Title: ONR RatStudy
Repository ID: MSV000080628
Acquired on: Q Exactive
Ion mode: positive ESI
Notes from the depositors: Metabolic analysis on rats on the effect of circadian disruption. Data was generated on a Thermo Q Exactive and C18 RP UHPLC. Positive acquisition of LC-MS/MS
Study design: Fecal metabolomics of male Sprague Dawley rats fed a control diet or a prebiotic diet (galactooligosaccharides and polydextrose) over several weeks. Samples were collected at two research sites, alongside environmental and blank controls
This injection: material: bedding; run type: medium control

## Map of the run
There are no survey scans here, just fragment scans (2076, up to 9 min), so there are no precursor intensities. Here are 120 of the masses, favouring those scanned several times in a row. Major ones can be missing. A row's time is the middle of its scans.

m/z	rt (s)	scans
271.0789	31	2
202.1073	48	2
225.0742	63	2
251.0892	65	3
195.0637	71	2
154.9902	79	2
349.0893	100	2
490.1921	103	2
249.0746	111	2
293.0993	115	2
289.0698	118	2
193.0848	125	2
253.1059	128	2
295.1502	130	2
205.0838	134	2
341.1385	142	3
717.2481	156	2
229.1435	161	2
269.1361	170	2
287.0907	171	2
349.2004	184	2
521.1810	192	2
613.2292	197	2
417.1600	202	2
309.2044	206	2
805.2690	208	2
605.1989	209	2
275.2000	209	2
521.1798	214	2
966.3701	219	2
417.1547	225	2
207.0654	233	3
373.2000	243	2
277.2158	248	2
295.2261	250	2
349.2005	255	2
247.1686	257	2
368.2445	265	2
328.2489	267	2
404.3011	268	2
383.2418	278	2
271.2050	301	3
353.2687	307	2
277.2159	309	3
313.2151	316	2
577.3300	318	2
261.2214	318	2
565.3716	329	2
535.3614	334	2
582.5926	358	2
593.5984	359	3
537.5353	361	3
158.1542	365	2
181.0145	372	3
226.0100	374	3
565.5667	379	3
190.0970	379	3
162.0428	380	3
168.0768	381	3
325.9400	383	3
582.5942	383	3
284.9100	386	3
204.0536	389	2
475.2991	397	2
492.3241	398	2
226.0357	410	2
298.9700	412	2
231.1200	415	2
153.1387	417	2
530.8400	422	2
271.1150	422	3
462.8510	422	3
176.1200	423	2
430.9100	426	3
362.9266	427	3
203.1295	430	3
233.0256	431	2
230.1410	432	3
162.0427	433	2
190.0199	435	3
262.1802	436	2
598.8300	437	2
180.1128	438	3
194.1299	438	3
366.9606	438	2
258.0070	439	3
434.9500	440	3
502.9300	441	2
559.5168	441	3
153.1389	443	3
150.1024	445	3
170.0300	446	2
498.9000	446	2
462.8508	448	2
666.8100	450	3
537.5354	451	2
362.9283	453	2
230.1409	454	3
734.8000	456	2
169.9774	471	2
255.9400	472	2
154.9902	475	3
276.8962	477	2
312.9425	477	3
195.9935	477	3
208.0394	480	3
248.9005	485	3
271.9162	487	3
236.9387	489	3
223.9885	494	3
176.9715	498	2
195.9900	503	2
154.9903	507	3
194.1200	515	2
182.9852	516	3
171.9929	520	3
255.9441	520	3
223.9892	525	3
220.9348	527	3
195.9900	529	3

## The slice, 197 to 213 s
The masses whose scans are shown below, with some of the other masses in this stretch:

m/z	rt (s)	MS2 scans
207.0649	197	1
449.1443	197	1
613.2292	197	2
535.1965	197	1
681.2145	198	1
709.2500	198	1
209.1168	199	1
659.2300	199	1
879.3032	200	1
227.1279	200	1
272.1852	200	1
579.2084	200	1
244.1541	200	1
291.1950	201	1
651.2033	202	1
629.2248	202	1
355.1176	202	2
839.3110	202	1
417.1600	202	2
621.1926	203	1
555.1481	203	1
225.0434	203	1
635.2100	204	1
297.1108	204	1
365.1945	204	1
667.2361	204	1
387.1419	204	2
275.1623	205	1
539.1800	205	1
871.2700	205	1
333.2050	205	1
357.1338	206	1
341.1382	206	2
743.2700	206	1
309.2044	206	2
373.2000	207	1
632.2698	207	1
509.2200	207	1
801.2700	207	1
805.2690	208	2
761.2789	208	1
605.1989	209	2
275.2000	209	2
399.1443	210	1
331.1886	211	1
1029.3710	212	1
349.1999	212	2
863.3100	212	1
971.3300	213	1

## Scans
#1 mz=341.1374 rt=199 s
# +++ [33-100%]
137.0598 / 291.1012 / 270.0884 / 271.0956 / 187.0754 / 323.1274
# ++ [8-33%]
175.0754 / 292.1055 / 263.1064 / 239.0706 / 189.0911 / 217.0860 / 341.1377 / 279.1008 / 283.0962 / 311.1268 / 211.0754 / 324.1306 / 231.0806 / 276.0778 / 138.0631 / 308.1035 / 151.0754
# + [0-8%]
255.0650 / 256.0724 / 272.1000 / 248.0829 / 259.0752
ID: Composition C20H21O5+; not identified further. Estimated probability 1.00. Class: Furanoid lignans.

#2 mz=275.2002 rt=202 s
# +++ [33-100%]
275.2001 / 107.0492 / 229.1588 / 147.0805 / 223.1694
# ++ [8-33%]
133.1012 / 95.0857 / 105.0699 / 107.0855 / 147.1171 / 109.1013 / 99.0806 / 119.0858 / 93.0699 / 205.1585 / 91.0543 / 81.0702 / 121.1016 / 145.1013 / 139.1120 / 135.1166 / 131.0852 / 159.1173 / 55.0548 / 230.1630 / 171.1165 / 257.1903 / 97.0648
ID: Composition C18H27O2+; not identified further. Estimated probability 1.00.

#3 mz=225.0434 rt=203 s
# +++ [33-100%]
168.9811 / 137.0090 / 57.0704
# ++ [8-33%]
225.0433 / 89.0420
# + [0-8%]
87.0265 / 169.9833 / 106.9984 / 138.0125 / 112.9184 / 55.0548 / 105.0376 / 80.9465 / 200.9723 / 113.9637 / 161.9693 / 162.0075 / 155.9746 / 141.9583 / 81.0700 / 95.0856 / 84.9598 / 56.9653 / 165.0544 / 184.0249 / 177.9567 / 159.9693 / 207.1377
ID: Mass differences fit C4H8 to 168.9811. Best ion formula, uncertain: C8H17OS3+. Estimated probability 0.68.
Candidates for C8H16OS3 [M+H]+, with the chance of each:
CC1(C)CS(=O)CC(C)(C)SS1 (in silico), p=0.08
Foetisulfide A, CCC(C)SSCC=C[S+](C)[O-], p=0.05
CC1(C)CS(=O)C(C)(C)CSS1 (in silico), p=0.04
CC1(C)CSSCC(C)(C)S1=O (in silico), p=0.03
not listed, p=0.80

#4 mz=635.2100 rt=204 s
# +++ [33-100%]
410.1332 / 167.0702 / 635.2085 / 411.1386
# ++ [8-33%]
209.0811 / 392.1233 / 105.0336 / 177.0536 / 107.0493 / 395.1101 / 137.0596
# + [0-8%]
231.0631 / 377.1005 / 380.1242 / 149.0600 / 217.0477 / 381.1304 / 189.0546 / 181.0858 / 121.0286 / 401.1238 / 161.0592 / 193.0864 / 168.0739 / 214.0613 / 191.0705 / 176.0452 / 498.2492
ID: Likely formula C32H36O12 ([M+Na]+, ion C32H36NaO12+). Estimated probability 0.98.
Candidates for C32H36O12 [M+Na]+, with the chance of each:
COc1cc(C(O)C(CO)Oc2c(OC)cc(C3Oc4c(OC)cc(C=CC=O)cc4C3CO)cc2OC)cc(OC)c1O (in silico), p=0.11
not listed, p=0.89

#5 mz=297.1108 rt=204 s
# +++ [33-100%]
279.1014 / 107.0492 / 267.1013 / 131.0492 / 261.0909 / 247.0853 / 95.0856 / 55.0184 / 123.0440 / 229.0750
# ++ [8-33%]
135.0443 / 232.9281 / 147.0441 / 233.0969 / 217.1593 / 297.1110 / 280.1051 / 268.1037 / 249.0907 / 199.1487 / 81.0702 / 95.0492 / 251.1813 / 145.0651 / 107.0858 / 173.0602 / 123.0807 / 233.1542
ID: Mass differences fit H2O to 279.1014, CH2O to 267.1013, 2 H2O to 261.0909. Best ion formula, uncertain: C18H17O4+. Estimated probability 0.76.

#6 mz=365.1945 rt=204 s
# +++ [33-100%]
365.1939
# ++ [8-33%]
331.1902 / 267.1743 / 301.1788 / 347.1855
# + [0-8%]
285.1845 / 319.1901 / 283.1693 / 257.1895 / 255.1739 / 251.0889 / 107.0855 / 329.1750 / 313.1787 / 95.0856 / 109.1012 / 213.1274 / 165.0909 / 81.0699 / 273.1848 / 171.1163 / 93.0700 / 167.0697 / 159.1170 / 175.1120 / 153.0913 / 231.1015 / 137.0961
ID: Mass differences fit H2O to 347.1855, 2 H2O to 329.1750, CH2O2 to 319.1901, CH2O2 + H2O to 301.1788. Best ion formula, uncertain: C20H29O6+. A better scan would help confirm this. Estimated probability 0.70.

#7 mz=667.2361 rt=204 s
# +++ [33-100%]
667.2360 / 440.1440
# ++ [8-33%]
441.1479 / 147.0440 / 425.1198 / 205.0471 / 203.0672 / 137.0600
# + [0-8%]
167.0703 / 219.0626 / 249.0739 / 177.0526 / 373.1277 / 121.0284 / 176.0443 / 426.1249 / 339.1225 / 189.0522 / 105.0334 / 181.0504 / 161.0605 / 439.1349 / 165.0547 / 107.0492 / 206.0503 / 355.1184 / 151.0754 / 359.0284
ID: Tentatively COc1cc(C(O)C(CO)Oc2c(OC)cc(C3OCC4C(c5cc(OC)c(O)c(OC)c5)OCC34)cc2OC)cc(OC)c1O or a related isomer (C33H40O13, [M+Na]+). Estimated probability 0.52. Class: Furanoid lignans.
Candidates for C33H40O13 [M+Na]+, with the chance of each:
COc1cc(C(O)C(CO)Oc2c(OC)cc(C3OCC4C(c5cc(OC)c(O)c(OC)c5)OCC34)cc2OC)cc(OC)c1O, p=0.32
COc1cc(C2OCC3C(c4cc(OC)c(OC(CO)C(O)c5ccc(OC)c(O)c5OC)c(OC)c4)OCC23)cc(OC)c1O, p=0.21
not listed, p=0.47

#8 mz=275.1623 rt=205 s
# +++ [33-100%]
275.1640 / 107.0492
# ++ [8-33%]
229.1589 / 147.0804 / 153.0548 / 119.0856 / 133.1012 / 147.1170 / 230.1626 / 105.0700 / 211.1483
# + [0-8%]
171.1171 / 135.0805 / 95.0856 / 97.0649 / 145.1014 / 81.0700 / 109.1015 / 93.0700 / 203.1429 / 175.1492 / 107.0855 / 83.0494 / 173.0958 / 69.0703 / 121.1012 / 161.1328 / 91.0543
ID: [M+H]+ of C17H22O3; best candidate, uncertain: Podocarpic acid, CC1(C(=O)O)CCCC2(C)c3cc(O)ccc3CCC12. Estimated probability 0.52.
Candidates for C17H22O3 [M+H]+, with the chance of each:
Podocarpic acid, CC1(C(=O)O)CCCC2(C)c3cc(O)ccc3CCC12, p=0.52
13-Hydroxy-8,11,13-podocarpatrien-18-oic acid, CC1(C(=O)O)CCCC2(C)c3ccc(O)cc3CCC12, p=0.16
not listed, p=0.32

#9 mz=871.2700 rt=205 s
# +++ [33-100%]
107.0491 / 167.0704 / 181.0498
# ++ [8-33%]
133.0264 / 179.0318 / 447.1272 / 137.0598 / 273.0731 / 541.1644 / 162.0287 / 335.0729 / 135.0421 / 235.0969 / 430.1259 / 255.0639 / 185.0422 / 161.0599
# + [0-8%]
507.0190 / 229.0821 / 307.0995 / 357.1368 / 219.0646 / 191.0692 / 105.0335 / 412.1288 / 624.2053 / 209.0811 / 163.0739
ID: Best ion formula, uncertain: C40H48NaO20+. Estimated probability 0.51.

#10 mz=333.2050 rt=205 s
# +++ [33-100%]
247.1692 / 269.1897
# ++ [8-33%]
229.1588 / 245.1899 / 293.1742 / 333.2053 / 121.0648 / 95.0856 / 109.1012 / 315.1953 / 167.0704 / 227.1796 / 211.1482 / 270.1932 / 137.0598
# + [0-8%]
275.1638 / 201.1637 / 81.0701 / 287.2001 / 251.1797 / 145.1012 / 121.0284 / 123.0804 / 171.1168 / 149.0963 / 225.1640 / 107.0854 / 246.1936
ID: Composition C20H29O4+; not identified further. Estimated probability 1.00.

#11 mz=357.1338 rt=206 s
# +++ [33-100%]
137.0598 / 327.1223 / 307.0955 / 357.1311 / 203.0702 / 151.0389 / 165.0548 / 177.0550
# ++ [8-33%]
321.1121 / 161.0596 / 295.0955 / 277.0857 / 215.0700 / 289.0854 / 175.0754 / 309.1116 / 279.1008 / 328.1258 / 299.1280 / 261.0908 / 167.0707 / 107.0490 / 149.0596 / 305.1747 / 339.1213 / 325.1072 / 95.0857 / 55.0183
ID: Composition C20H21O6+; not identified further. Estimated probability 1.00.

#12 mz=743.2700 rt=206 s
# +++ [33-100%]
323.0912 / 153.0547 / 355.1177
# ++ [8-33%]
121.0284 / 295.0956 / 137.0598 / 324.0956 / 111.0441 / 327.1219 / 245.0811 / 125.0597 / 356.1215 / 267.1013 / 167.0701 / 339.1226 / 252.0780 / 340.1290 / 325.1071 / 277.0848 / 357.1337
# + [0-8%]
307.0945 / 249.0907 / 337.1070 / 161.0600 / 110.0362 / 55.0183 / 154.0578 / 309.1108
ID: Best ion formula, uncertain: C41H43O13+. Another ion of the same compound would help confirm this. Estimated probability 0.75.

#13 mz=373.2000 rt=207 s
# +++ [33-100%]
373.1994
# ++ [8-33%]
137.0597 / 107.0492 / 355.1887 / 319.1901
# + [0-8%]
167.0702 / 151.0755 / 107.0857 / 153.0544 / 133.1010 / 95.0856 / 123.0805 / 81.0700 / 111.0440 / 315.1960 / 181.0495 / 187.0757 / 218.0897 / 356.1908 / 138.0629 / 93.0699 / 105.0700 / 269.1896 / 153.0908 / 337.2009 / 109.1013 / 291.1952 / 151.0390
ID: Mass differences fit H2O to 355.1887. Best ion formula, uncertain: C20H30NaO5+. A better scan would help confirm this. Estimated probability 0.87.

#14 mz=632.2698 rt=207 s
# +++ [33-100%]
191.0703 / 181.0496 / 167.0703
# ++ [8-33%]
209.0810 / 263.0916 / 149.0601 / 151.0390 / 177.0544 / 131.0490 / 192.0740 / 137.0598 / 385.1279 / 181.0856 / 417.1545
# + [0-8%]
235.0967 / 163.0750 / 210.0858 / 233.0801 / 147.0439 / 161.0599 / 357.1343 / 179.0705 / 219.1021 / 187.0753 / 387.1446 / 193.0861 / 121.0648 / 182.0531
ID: Tentatively buddlenol C, COc1cc(C(O)C(CO)Oc2c(OC)cc(C3OCC4C(c5cc(OC)c(O)c(OC)c5)OCC34)cc2OC)ccc1O or a related isomer (C32H38O12, [M+NH4]+). Estimated probability 0.52. Class: Furanoid lignans.

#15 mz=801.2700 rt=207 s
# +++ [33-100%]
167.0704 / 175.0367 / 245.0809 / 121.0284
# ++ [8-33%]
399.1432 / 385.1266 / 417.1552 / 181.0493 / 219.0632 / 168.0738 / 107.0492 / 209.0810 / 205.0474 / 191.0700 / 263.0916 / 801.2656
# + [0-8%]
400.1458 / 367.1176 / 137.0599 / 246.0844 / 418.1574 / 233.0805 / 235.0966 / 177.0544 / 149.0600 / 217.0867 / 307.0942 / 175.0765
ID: [M+Na]+ of C41H46O15; best candidate, uncertain: COc1cc(C(O)C(CO)Oc2ccc(C(O)C(CO)Oc3c(OC)cc(C4Oc5c(OC)cc(C=CC=O)cc5C4CO)cc3OC)cc2OC)ccc1O. A better scan would help confirm this. Estimated probability 0.55.
Candidates for C41H46O15 [M+Na]+, with the chance of each:
COc1cc(C(O)C(CO)Oc2ccc(C(O)C(CO)Oc3c(OC)cc(C4Oc5c(OC)cc(C=CC=O)cc5C4CO)cc3OC)cc2OC)ccc1O, p=0.55
not listed, p=0.45

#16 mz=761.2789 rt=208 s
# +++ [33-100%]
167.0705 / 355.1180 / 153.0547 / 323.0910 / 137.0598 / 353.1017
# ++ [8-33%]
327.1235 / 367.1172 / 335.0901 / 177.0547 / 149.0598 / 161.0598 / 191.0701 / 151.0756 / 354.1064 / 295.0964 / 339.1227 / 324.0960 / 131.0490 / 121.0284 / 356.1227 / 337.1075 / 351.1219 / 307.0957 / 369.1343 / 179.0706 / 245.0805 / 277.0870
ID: Best ion formula, uncertain: C41H45O14+. Estimated probability 0.78.

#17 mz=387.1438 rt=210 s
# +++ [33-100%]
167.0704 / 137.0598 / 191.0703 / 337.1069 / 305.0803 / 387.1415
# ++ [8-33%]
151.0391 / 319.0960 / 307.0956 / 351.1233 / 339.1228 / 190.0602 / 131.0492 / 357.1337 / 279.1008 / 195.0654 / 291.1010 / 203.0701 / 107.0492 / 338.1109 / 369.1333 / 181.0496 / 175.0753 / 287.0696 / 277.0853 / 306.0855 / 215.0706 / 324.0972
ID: Composition C21H23O7+; not identified further. Estimated probability 1.00.

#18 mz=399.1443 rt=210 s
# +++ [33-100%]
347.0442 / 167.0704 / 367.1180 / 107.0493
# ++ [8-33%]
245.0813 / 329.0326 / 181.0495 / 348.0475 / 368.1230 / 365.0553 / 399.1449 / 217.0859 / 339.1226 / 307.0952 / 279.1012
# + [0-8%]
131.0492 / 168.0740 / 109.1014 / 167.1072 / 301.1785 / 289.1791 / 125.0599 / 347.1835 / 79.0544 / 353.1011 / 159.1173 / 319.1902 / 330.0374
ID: Probably not a sample metabolite as such: calcium adduct ion, CaC16H27N2O7+. Estimated probability 0.52.

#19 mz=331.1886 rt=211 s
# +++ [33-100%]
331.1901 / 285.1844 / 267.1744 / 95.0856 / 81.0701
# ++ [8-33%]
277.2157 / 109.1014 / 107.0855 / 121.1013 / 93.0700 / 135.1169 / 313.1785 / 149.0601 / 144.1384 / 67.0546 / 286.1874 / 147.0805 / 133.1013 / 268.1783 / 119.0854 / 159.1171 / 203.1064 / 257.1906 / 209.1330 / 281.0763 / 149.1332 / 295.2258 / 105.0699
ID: Mass differences fit H2O to 313.1785, CH2O2 to 285.1844, CH2O2 + H2O to 267.1744. Best ion formula, uncertain: C18H28NaO4+. Another ion of the same compound would help confirm this. Estimated probability 0.85.

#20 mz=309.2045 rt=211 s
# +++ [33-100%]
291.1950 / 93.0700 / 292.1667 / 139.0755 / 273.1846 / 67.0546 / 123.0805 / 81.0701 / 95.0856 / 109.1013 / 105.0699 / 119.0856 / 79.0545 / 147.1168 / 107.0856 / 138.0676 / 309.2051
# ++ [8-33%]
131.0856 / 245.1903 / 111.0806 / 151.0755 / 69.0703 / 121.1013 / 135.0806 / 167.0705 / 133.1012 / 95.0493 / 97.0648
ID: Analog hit: FA 18:2;O3 | [M+H-2H2O]+ | delta +15.9949 | +O. Ion formula C18H29O4+. The scaffold is a hypothesis.

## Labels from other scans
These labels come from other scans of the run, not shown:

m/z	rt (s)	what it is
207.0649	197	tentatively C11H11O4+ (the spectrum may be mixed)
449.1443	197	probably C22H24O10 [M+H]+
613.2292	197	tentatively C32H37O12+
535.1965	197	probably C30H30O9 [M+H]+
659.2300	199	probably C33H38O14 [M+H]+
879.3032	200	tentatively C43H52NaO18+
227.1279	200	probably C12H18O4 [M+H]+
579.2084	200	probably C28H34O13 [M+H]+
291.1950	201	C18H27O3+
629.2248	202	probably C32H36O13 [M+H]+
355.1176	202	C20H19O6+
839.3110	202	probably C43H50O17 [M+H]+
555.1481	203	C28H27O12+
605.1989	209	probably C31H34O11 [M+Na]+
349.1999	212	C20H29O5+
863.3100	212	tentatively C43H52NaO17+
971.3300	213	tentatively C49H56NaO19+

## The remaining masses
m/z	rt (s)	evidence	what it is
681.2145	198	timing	probably [M+Na]+ of the molecule that gives 659.2300 (C33H38O14)
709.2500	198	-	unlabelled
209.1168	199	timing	probably [M+H-H2O]+ of the molecule that gives 227.1279 (C12H18O4)
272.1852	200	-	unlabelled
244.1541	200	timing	probably [M+NH4]+ of the molecule that gives 227.1279 (C12H18O4)
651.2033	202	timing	probably [M+Na]+ of the molecule that gives 629.2248 (C32H36O13)
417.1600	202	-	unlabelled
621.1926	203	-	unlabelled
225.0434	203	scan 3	tentatively C8H17OS3+
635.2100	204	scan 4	probably C32H36O12 [M+Na]+
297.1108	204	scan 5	tentatively C18H17O4+
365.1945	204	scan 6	tentatively C20H29O6+
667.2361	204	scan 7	tentatively COc1cc(C(O)C(CO)Oc2c(OC)cc(C3OCC4C(c5cc(OC)c(O)c(OC)c5)OCC34)cc2OC)cc(OC)c1O or an isomer, C33H40O13 [M+Na]+
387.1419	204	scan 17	C21H23O7+
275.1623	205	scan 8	tentatively Podocarpic acid, C17H22O3 [M+H]+
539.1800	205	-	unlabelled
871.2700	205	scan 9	tentatively C40H48NaO20+
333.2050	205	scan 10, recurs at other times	C20H29O4+ (perhaps background, or a peak's tail)
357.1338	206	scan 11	C20H21O6+
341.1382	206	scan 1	C20H21O5+
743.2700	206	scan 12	tentatively C41H43O13+
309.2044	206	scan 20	C18H29O4+
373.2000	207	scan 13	tentatively C20H30NaO5+
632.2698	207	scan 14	tentatively buddlenol C or an isomer, C32H38O12 [M+NH4]+
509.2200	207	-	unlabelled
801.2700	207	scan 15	tentatively COc1cc(C(O)C(CO)Oc2ccc(C(O)C(CO)Oc3c(OC)cc(C4Oc5c(OC)cc(C=CC=O)cc5C4CO)cc3OC)cc2OC)ccc1O, C41H46O15 [M+Na]+
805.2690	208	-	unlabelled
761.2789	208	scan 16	tentatively C41H45O14+
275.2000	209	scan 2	C18H27O2+
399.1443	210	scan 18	probably a calcium adduct ion
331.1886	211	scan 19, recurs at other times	tentatively C18H28NaO4+ (perhaps background, or a peak's tail)
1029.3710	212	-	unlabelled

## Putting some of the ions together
- At 199 s, 2 masses probably come from one molecule, C33H38O14: 659.2300 [M+H]+ and 681.2145 [M+Na]+.
- At 200 s, 3 masses probably come from one molecule, C12H18O4: 227.1279 [M+H]+, 244.1541 [M+NH4]+ and 209.1168 [M+H-H2O]+.
- At 202 s, 2 masses probably come from one molecule, C32H36O13: 629.2248 [M+H]+ and 651.2033 [M+Na]+.